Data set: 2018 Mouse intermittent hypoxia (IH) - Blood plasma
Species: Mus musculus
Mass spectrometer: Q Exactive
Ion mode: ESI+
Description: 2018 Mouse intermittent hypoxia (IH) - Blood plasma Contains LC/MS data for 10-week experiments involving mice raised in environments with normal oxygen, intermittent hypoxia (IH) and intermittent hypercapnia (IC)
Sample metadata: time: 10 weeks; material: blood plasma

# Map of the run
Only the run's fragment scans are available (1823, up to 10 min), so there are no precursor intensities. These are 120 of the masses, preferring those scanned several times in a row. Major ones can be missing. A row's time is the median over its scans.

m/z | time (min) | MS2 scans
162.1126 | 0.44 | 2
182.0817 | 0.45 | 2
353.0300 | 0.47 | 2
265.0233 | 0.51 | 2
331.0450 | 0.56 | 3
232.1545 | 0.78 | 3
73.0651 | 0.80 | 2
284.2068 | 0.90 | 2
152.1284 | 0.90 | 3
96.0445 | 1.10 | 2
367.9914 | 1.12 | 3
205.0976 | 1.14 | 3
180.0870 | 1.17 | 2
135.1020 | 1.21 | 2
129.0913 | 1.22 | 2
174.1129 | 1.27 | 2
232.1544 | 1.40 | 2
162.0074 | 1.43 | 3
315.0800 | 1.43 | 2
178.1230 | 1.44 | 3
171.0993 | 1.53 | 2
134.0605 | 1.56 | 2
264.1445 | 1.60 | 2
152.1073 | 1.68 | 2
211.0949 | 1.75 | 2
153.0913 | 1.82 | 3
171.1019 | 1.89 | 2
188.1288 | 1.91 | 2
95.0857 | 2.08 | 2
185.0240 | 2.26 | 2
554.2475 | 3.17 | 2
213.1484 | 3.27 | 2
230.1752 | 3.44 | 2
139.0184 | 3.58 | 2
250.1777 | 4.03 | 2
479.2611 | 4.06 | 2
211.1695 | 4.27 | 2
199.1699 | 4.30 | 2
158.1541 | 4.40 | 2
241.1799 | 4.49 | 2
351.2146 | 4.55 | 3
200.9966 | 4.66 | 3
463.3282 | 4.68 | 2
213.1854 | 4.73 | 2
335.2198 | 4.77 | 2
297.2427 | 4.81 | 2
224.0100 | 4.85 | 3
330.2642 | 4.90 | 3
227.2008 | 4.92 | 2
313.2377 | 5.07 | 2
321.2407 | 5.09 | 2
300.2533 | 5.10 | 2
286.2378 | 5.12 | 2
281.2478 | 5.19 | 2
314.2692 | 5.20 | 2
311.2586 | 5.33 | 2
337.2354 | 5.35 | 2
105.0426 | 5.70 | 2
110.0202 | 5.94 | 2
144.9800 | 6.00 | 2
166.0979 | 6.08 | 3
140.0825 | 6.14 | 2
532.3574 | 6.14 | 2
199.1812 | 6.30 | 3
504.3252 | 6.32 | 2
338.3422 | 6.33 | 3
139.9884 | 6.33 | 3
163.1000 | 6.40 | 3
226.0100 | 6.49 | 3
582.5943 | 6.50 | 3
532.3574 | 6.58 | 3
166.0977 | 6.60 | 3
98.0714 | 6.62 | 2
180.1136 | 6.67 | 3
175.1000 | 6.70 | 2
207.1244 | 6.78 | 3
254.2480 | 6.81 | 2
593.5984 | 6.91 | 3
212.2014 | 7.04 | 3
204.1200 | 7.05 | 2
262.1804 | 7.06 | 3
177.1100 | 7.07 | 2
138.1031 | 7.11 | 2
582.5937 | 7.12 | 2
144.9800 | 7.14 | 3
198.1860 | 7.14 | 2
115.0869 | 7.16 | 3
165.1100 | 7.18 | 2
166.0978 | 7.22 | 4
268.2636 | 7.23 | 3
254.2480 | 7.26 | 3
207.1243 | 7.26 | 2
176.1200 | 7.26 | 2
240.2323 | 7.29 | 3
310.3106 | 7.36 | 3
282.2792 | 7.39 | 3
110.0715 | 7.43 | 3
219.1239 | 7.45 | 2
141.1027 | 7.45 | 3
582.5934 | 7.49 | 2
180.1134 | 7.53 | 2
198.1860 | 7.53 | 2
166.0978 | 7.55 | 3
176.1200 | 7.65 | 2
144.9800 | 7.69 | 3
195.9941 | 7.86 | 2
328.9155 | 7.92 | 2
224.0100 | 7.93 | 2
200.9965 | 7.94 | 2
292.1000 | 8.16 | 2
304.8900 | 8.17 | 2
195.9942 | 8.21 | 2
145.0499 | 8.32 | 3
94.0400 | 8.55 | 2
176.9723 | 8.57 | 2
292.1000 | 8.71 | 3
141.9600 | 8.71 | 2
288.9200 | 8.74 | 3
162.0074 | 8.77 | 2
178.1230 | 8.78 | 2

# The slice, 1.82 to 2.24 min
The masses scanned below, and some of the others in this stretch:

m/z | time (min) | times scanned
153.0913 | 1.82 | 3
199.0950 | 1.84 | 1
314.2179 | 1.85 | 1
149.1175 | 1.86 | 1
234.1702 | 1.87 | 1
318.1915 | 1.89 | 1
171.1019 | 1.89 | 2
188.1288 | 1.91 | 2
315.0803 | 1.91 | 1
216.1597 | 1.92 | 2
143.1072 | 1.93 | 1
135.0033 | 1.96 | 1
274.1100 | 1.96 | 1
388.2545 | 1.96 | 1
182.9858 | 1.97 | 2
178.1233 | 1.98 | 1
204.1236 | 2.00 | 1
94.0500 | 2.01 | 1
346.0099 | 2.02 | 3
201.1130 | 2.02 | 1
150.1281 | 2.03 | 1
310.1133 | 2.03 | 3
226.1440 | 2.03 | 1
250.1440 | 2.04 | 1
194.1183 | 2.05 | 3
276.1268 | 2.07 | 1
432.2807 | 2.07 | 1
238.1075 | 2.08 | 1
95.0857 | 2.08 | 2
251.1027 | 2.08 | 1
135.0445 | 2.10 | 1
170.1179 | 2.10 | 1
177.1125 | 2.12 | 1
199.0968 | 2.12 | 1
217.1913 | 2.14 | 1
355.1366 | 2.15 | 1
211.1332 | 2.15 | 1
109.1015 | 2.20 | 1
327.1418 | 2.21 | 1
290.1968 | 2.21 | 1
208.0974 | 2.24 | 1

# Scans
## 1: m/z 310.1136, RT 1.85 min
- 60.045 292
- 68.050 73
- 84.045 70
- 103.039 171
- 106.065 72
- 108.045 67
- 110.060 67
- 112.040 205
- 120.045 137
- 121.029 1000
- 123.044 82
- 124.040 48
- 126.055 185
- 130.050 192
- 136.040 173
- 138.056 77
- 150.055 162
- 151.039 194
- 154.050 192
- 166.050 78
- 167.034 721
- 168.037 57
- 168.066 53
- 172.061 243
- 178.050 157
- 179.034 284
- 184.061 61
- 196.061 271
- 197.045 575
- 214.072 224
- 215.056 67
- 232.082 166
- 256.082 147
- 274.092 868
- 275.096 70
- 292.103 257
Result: Level 2: N-acetylneuraminate | C11H19NO9 | [M+H]+ | CC(O)=NC1C(O)CC(O)(C(=O)O)OC1C(O)C(O)CO The isomer Aceneuramic acid (CC(=O)NC(C(O)CC(=O)C(=O)O)C(O)C(O)C(O)CO) fits about as well. Class: Organic oxygen compounds / Organooxygen compounds.
Peaks:
- m/z 292.103 C11H18NO8+ (H2O lost)
- m/z 274.092 C11H16NO7+ (2 H2O lost)
- m/z 256.082 C11H14NO6+ (3 H2O lost)
- m/z 232.082 C9H14NO6+ (C2H6O3 lost)
- m/z 215.056 C9H11O6+
- m/z 214.072 C9H12NO5+
- m/z 197.045 C9H9O5+
- m/z 196.061 C9H10NO4+
- m/z 184.061 C8H10NO4+
- m/z 179.034 C9H7O4+
- m/z 178.050 C9H8NO3+
- m/z 172.061 C7H10NO4+
- m/z 168.066 C8H10NO3+
- m/z 167.034 C8H7O4+
- m/z 166.050 C8H8NO3+
- m/z 154.050 C7H8NO3+
- m/z 151.039 C8H7O3+
- m/z 150.055 C8H8NO2+
- m/z 138.056 C7H8NO2+
- m/z 136.040 C7H6NO2+
- m/z 130.050 C5H8NO3+
- m/z 126.055 C6H8NO2+
- m/z 124.040 C6H6NO2+
- m/z 123.044 C7H7O2+
- m/z 121.029 C7H5O2+
- m/z 120.045 C7H6NO+
- m/z 112.040 C5H6NO2+
- m/z 110.060 C6H8NO+
- m/z 108.045 C6H6NO+
- m/z 106.065 C7H8N+
- m/z 103.039 C4H7O3+
- m/z 84.045 C4H6NO+
- m/z 68.050 C4H6N+
- m/z 60.045 C2H6NO+

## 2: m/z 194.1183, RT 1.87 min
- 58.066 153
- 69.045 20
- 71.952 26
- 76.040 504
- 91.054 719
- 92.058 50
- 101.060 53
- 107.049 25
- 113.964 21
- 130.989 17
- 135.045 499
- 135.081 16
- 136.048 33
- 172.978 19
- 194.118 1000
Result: Ion formula C11H16NO2+; adduct and structure open. (p = 1.00).
Peaks:
- m/z 194.118 precursor
- m/z 135.045 C8H7O2+ (C3H9N lost)
- m/z 101.060 C5H9O2+ (C6H7N lost)
- m/z 91.054 C7H7+
- m/z 76.040 C2H6NO2+
- m/z 58.066 C3H8N+

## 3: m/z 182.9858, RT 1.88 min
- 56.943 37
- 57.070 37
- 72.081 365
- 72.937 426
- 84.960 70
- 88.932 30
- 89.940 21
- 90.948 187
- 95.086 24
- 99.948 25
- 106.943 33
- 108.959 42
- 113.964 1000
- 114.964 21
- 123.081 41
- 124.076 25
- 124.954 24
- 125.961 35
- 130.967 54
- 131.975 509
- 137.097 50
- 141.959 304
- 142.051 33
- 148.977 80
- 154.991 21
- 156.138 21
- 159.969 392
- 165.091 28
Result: Likely inorganic or metal-containing ion. (p = 0.80)

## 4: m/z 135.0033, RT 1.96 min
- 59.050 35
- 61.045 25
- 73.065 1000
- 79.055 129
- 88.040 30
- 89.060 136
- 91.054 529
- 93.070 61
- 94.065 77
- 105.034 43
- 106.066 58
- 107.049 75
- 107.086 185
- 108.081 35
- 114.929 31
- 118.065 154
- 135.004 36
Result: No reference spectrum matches. No confident formula.

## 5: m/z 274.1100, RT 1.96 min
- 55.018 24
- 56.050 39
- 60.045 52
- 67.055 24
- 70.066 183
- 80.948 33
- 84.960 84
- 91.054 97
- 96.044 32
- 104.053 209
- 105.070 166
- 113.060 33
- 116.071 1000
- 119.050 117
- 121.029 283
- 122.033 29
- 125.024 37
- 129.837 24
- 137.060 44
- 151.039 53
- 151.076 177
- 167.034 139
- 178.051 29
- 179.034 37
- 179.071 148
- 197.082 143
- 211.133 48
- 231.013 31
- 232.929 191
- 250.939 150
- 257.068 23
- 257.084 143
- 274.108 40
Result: Tentative composition C12H20NO4S+. This scan alone may not settle the call. (p = 0.62).
Peaks:
- m/z 274.108 precursor
- m/z 257.084 C12H17O4S+ (NH3 lost)
- m/z 211.133 C12H19O3+ (HNOS lost)
- m/z 197.082 C10H13O4+ (C2H7NS lost)
- m/z 179.071 C10H11O3+
- m/z 167.034 C8H7O4+
- m/z 151.076 C9H11O2+
- m/z 151.039 C8H7O3+
- m/z 137.060 C8H9O2+
- m/z 121.029 C7H5O2+
- m/z 119.050 C8H7O+
- m/z 116.071 C5H10NO2+
- m/z 105.070 C8H9+
- m/z 104.053 C4H10NS+
- m/z 91.054 C7H7+
- m/z 70.066 C4H8N+
- m/z 60.045 C2H6NO+

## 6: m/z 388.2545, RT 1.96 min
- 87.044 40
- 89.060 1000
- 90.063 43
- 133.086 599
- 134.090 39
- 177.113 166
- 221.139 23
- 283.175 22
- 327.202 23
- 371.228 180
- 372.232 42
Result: Best structure, with high confidence: Octaethylene glycol, OCCOCCOCCOCCOCCOCCOCCOCCO (C16H34O9, [M+NH4]+). (p = 0.90). Class: Organooxygen compounds.
Possible structures for C16H34O9 [M+NH4]+ (probability):
- Octaethylene glycol, OCCOCCOCCOCCOCCOCCOCCOCCO, p=0.90
- not listed, p=0.10
Peaks:
- m/z 371.228 C16H35O9+ (NH3 lost)
- m/z 177.113 C8H17O4+ (piece *CCOCCOCCOCCO)
- m/z 133.086 C6H13O3+ (piece *CCOCCOCCO)
- m/z 89.060 C4H9O2+ (piece *CCOCCO)

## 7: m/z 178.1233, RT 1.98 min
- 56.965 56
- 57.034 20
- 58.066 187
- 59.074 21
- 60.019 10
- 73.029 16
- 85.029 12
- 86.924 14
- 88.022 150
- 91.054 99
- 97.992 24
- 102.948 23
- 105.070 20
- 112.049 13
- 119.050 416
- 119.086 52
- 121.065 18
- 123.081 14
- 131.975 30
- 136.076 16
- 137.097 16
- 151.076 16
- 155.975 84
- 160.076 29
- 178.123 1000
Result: Ion formula C11H16NO+; adduct and structure open. (p = 1.00).
Possible structures for C11H16NO [M]+ (probability):
- (3-formylphenyl)methyl-trimethylazanium, C[N+](C)(C)Cc1cccc(C=O)c1, p=0.25
- (2-formylphenyl)methyl-trimethylazanium, C[N+](C)(C)Cc1ccccc1C=O, p=0.25
- trimethyl(phenacyl)azanium, C[N+](C)(C)CC(=O)c1ccccc1, p=0.16
- (4-formylphenyl)methyl-trimethylazanium, C[N+](C)(C)Cc1ccc(C=O)cc1, p=0.04
- not listed, p=0.30
Peaks:
- m/z 178.123 precursor
- m/z 121.065 C8H9O+ (C3H7N lost)
- m/z 119.086 C9H11+ (C2H5NO lost)
- m/z 119.050 C8H7O+ (C3H9N lost)
- m/z 105.070 C8H9+ (C3H7NO lost)
- m/z 91.054 C7H7+ (C4H9NO lost)
- m/z 58.066 C3H8N+
- m/z 57.034 C3H5O+

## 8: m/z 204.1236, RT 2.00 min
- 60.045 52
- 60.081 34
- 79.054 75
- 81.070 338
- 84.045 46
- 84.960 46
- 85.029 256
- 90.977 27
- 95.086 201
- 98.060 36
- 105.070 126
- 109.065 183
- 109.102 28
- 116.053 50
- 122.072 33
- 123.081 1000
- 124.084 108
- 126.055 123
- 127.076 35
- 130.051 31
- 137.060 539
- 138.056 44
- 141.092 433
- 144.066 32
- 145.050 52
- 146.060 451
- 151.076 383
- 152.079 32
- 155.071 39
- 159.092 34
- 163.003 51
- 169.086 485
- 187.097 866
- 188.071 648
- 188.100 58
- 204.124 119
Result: Likely formula C9H14O4 ([M+NH4]+, ion C9H18NO4+). (p = 0.93).
Peaks:
- m/z 204.124 precursor
- m/z 187.097 C9H15O4+ (NH3 lost)
- m/z 169.086 C9H13O3+ (H2O + NH3 lost)
- m/z 151.076 C9H11O2+ (2 H2O + NH3 lost)
- m/z 145.050 C6H9O4+ (C3H9N lost)
- m/z 141.092 C8H13O2+ (CH5NO2 lost)
- m/z 137.060 C8H9O2+
- m/z 123.081 C8H11O+
- m/z 109.065 C7H9O+
- m/z 105.070 C8H9+
- m/z 95.086 C7H11+
- m/z 85.029 C4H5O2+
- m/z 81.070 C6H9+
- m/z 79.054 C6H7+

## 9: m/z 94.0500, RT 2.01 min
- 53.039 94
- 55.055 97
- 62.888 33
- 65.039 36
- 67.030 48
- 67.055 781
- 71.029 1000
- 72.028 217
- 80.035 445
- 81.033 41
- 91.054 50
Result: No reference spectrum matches. No confident formula.

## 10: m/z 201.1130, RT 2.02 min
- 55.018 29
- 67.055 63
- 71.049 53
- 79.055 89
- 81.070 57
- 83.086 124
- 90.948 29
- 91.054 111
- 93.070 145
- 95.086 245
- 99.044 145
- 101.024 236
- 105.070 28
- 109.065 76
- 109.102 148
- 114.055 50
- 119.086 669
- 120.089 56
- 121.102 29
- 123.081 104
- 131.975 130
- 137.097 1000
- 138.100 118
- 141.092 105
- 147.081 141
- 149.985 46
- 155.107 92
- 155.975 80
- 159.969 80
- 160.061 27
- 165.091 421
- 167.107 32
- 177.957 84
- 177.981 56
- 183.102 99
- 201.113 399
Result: Likely formula C10H16O4 ([M+H]+, ion C10H17O4+). (p = 0.83).
Peaks:
- m/z 201.113 precursor
- m/z 183.102 C10H15O3+ (H2O lost)
- m/z 165.091 C10H13O2+ (2 H2O lost)
- m/z 155.107 C9H15O2+ (CH2O2 lost)
- m/z 147.081 C10H11O+ (3 H2O lost)
- m/z 141.092 C8H13O2+ (C2H4O2 lost)
- m/z 137.097 C9H13O+ (CH2O2 + H2O lost)
- m/z 123.081 C8H11O+ (C2H6O3 lost)
- m/z 119.086 C9H11+
- m/z 109.102 C8H13+ (C2H4O4 lost)
- m/z 109.065 C7H9O+ (C3H8O3 lost)
- m/z 101.024 C4H5O3+
- m/z 99.044 C5H7O2+
- m/z 95.086 C7H11+
- m/z 93.070 C7H9+
- m/z 91.054 C7H7+
- m/z 83.086 C6H11+
- m/z 81.070 C6H9+
- m/z 79.055 C6H7+
- m/z 71.049 C4H7O+
- m/z 67.055 C5H7+

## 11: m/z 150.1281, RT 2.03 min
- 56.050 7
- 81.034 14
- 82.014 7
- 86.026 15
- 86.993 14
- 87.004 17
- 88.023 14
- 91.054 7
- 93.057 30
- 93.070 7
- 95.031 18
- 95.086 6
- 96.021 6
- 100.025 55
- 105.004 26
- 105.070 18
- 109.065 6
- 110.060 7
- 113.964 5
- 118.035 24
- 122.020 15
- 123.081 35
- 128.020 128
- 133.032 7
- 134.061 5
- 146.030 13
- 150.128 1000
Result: Tentative composition C10H16N+.

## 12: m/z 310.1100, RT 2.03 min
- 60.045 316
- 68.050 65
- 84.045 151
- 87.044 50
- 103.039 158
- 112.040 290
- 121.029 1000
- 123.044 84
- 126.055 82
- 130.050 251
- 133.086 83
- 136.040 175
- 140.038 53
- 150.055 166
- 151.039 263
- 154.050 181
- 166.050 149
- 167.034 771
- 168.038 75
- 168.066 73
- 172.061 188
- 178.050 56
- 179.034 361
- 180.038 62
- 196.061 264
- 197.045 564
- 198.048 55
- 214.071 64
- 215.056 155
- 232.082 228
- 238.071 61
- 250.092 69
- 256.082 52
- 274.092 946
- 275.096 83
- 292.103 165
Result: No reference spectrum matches. No confident formula. Small ions: 168.066 C8H10NO3+, 154.050 C7H8NO3+, 133.086 C6H13O3+, 130.050 C5H8NO3+, 126.055 C6H8NO2+, 123.044 C7H7O2+, 112.040 C5H6NO2+, 103.039 C4H7O3+, 84.045 C4H6NO+, 68.050 C4H6N+, 60.045 C2H6NO+.

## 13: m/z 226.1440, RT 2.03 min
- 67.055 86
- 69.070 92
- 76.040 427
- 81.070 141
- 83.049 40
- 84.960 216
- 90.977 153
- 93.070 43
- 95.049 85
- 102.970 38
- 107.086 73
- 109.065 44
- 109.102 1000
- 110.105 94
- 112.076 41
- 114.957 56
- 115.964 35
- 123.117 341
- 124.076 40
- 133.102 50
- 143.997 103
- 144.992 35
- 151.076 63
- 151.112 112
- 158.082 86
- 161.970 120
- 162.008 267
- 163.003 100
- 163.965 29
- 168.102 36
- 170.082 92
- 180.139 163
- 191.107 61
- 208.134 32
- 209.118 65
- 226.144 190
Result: Likely formula C12H19NO3 ([M+H]+, ion C12H20NO3+). (p = 0.73). Class: Carboxylic acids and derivatives.
Peaks:
- m/z 226.144 precursor
- m/z 209.118 C12H17O3+ (NH3 lost)
- m/z 191.107 C12H15O2+ (H2O + NH3 lost)
- m/z 180.139 C11H18NO+ (CH2O2 lost)
- m/z 170.082 C8H12NO3+ (C4H8 lost)
- m/z 158.082 C7H12NO3+ (C5H8 lost)
- m/z 151.112 C10H15O+ (C2H5NO2 lost)
- m/z 151.076 C9H11O2+ (C3H9NO lost)
- m/z 133.102 C10H13+ (C2H7NO3 lost)
- m/z 123.117 C9H15+
- m/z 112.076 C6H10NO+
- m/z 109.102 C8H13+
- m/z 109.065 C7H9O+
- m/z 107.086 C8H11+
- m/z 95.049 C6H7O+
- m/z 93.070 C7H9+
- m/z 83.049 C5H7O+
- m/z 81.070 C6H9+
- m/z 76.040 C2H6NO2+
- m/z 69.070 C5H9+
- m/z 67.055 C5H7+

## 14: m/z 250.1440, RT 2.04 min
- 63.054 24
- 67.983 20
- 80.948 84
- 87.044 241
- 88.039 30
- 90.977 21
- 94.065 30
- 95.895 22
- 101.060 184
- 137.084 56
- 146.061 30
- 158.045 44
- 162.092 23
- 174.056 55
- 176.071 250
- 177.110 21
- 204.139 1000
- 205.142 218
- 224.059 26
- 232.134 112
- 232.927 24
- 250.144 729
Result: Ion formula C14H20NO3+; adduct and structure open. (p = 1.00).
Peaks:
- m/z 250.144 precursor
- m/z 232.134 C14H18NO2+ (H2O lost)
- m/z 204.139 C13H18NO+ (CH2O2 lost)
- m/z 176.071 C10H10NO2+ (C4H10O lost)
- m/z 101.060 C5H9O2+
- m/z 87.044 C4H7O2+

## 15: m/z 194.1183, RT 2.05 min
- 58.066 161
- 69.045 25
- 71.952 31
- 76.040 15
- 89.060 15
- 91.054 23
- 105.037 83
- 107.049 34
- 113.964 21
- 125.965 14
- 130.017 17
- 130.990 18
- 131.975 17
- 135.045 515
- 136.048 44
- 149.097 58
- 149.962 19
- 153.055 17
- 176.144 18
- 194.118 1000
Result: Likely formula C11H15NO2 ([M+H]+, ion C11H16NO2+). This scan alone may not settle the call. (p = 0.81).
Peaks:
- m/z 194.118 precursor
- m/z 149.097 C10H13O+ (CH3NO lost)
- m/z 135.045 C8H7O2+ (C3H9N lost)
- m/z 107.049 C7H7O+ (C4H9NO lost)
- m/z 91.054 C7H7+
- m/z 58.066 C3H8N+

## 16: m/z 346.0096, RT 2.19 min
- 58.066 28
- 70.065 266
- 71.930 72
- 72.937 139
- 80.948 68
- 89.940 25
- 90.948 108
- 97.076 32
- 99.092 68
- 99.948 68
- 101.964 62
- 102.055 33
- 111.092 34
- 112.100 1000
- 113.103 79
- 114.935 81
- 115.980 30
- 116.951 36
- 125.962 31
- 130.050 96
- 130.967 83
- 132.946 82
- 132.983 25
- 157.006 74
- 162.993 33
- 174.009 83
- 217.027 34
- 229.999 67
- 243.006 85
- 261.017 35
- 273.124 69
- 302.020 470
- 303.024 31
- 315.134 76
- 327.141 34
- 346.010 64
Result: Reads as iron adduct ion (FeC10H14N2O8+). (p = 0.67)

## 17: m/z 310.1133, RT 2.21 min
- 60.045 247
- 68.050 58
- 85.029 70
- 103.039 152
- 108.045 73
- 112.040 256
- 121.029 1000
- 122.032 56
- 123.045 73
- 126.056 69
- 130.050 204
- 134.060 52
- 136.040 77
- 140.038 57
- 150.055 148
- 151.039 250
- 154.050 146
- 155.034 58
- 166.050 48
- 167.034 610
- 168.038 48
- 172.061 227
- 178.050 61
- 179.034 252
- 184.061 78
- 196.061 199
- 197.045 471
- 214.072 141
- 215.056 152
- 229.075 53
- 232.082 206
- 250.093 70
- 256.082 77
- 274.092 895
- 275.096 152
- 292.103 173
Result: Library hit: N-acetylneuraminate; C11H19NO9; [M+H]+; CC(O)=NC1C(O)CC(O)(C(=O)O)OC1C(O)C(O)CO. Alternative with the same formula: Aceneuramic acid (CC(=O)NC(C(O)CC(=O)C(=O)O)C(O)C(O)C(O)CO). Belongs to Organic oxygen compounds > Organooxygen compounds.
Peaks:
- m/z 292.103 C11H18NO8+ (H2O lost)
- m/z 274.092 C11H16NO7+ (2 H2O lost)
- m/z 256.082 C11H14NO6+ (3 H2O lost)
- m/z 250.093 C9H16NO7+ (C2H4O2 lost)
- m/z 232.082 C9H14NO6+ (C2H6O3 lost)
- m/z 215.056 C9H11O6+
- m/z 214.072 C9H12NO5+
- m/z 197.045 C9H9O5+
- m/z 196.061 C9H10NO4+
- m/z 184.061 C8H10NO4+
- m/z 179.034 C9H7O4+
- m/z 178.050 C9H8NO3+
- m/z 172.061 C7H10NO4+
- m/z 167.034 C8H7O4+
- m/z 166.050 C8H8NO3+
- m/z 155.034 C7H7O4+
- m/z 154.050 C7H8NO3+
- m/z 151.039 C8H7O3+
- m/z 150.055 C8H8NO2+
- m/z 136.040 C7H6NO2+
- m/z 134.060 C8H8NO+
- m/z 130.050 C5H8NO3+
- m/z 126.056 C6H8NO2+
- m/z 123.045 C7H7O2+
- m/z 121.029 C7H5O2+
- m/z 112.040 C5H6NO2+
- m/z 108.045 C6H6NO+
- m/z 103.039 C4H7O3+
- m/z 85.029 C4H5O2+
- m/z 68.050 C4H6N+
- m/z 60.045 C2H6NO+

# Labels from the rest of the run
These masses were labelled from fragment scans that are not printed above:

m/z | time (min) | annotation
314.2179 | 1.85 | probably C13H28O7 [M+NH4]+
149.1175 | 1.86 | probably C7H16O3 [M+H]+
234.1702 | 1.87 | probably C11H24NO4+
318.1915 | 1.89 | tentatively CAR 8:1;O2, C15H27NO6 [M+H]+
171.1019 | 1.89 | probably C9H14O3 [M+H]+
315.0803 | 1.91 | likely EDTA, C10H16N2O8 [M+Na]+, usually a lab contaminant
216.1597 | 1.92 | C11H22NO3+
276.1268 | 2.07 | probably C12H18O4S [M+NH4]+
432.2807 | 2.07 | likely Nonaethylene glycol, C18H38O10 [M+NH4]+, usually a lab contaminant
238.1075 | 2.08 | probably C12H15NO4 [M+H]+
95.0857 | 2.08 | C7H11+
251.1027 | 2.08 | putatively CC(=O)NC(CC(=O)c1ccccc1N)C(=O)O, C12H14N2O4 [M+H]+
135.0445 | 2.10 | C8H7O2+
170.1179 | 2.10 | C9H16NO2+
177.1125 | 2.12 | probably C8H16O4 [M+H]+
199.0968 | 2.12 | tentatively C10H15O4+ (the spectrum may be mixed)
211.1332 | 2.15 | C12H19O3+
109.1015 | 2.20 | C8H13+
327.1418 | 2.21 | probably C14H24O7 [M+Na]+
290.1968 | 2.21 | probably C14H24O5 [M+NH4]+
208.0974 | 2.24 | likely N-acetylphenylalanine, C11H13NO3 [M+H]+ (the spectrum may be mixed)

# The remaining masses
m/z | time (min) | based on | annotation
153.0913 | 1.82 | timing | probably [M+H-H2O]+ of the molecule that gives 171.1019 (C9H14O3)
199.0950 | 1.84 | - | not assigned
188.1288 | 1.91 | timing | probably [M+NH4]+ of the molecule that gives 171.1019 (C9H14O3)
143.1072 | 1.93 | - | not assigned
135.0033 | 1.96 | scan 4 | not assigned
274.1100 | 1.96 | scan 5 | tentatively C12H20NO4S+
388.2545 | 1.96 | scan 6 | Octaethylene glycol, C16H34O9 [M+NH4]+, usually a lab contaminant
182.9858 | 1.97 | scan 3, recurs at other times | probably an inorganic or metal-containing ion (perhaps background, or a peak's tail)
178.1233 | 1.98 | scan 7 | C11H16NO+
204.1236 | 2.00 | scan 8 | probably C9H14O4 [M+NH4]+
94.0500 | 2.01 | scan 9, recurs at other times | not assigned (perhaps background, or a peak's tail)
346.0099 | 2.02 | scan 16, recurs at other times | probably an iron adduct ion (perhaps background, or a peak's tail)
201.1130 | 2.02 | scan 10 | probably C10H16O4 [M+H]+
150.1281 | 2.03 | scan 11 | tentatively C10H16N+
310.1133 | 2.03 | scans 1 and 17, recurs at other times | putatively N-acetylneuraminate or an isomer, C11H19NO9 [M+H]+ (perhaps background, or a peak's tail)
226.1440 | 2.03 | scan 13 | probably C12H19NO3 [M+H]+
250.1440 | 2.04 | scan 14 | C14H20NO3+
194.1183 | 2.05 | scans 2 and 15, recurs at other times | probably C11H15NO2 [M+H]+ (perhaps background, or a peak's tail)
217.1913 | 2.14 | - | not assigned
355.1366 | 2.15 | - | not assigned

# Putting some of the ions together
- At 1.89 min, 3 masses probably come from one molecule, C9H14O3: 171.1019 [M+H]+, 188.1288 [M+NH4]+ and 153.0913 [M+H-H2O]+.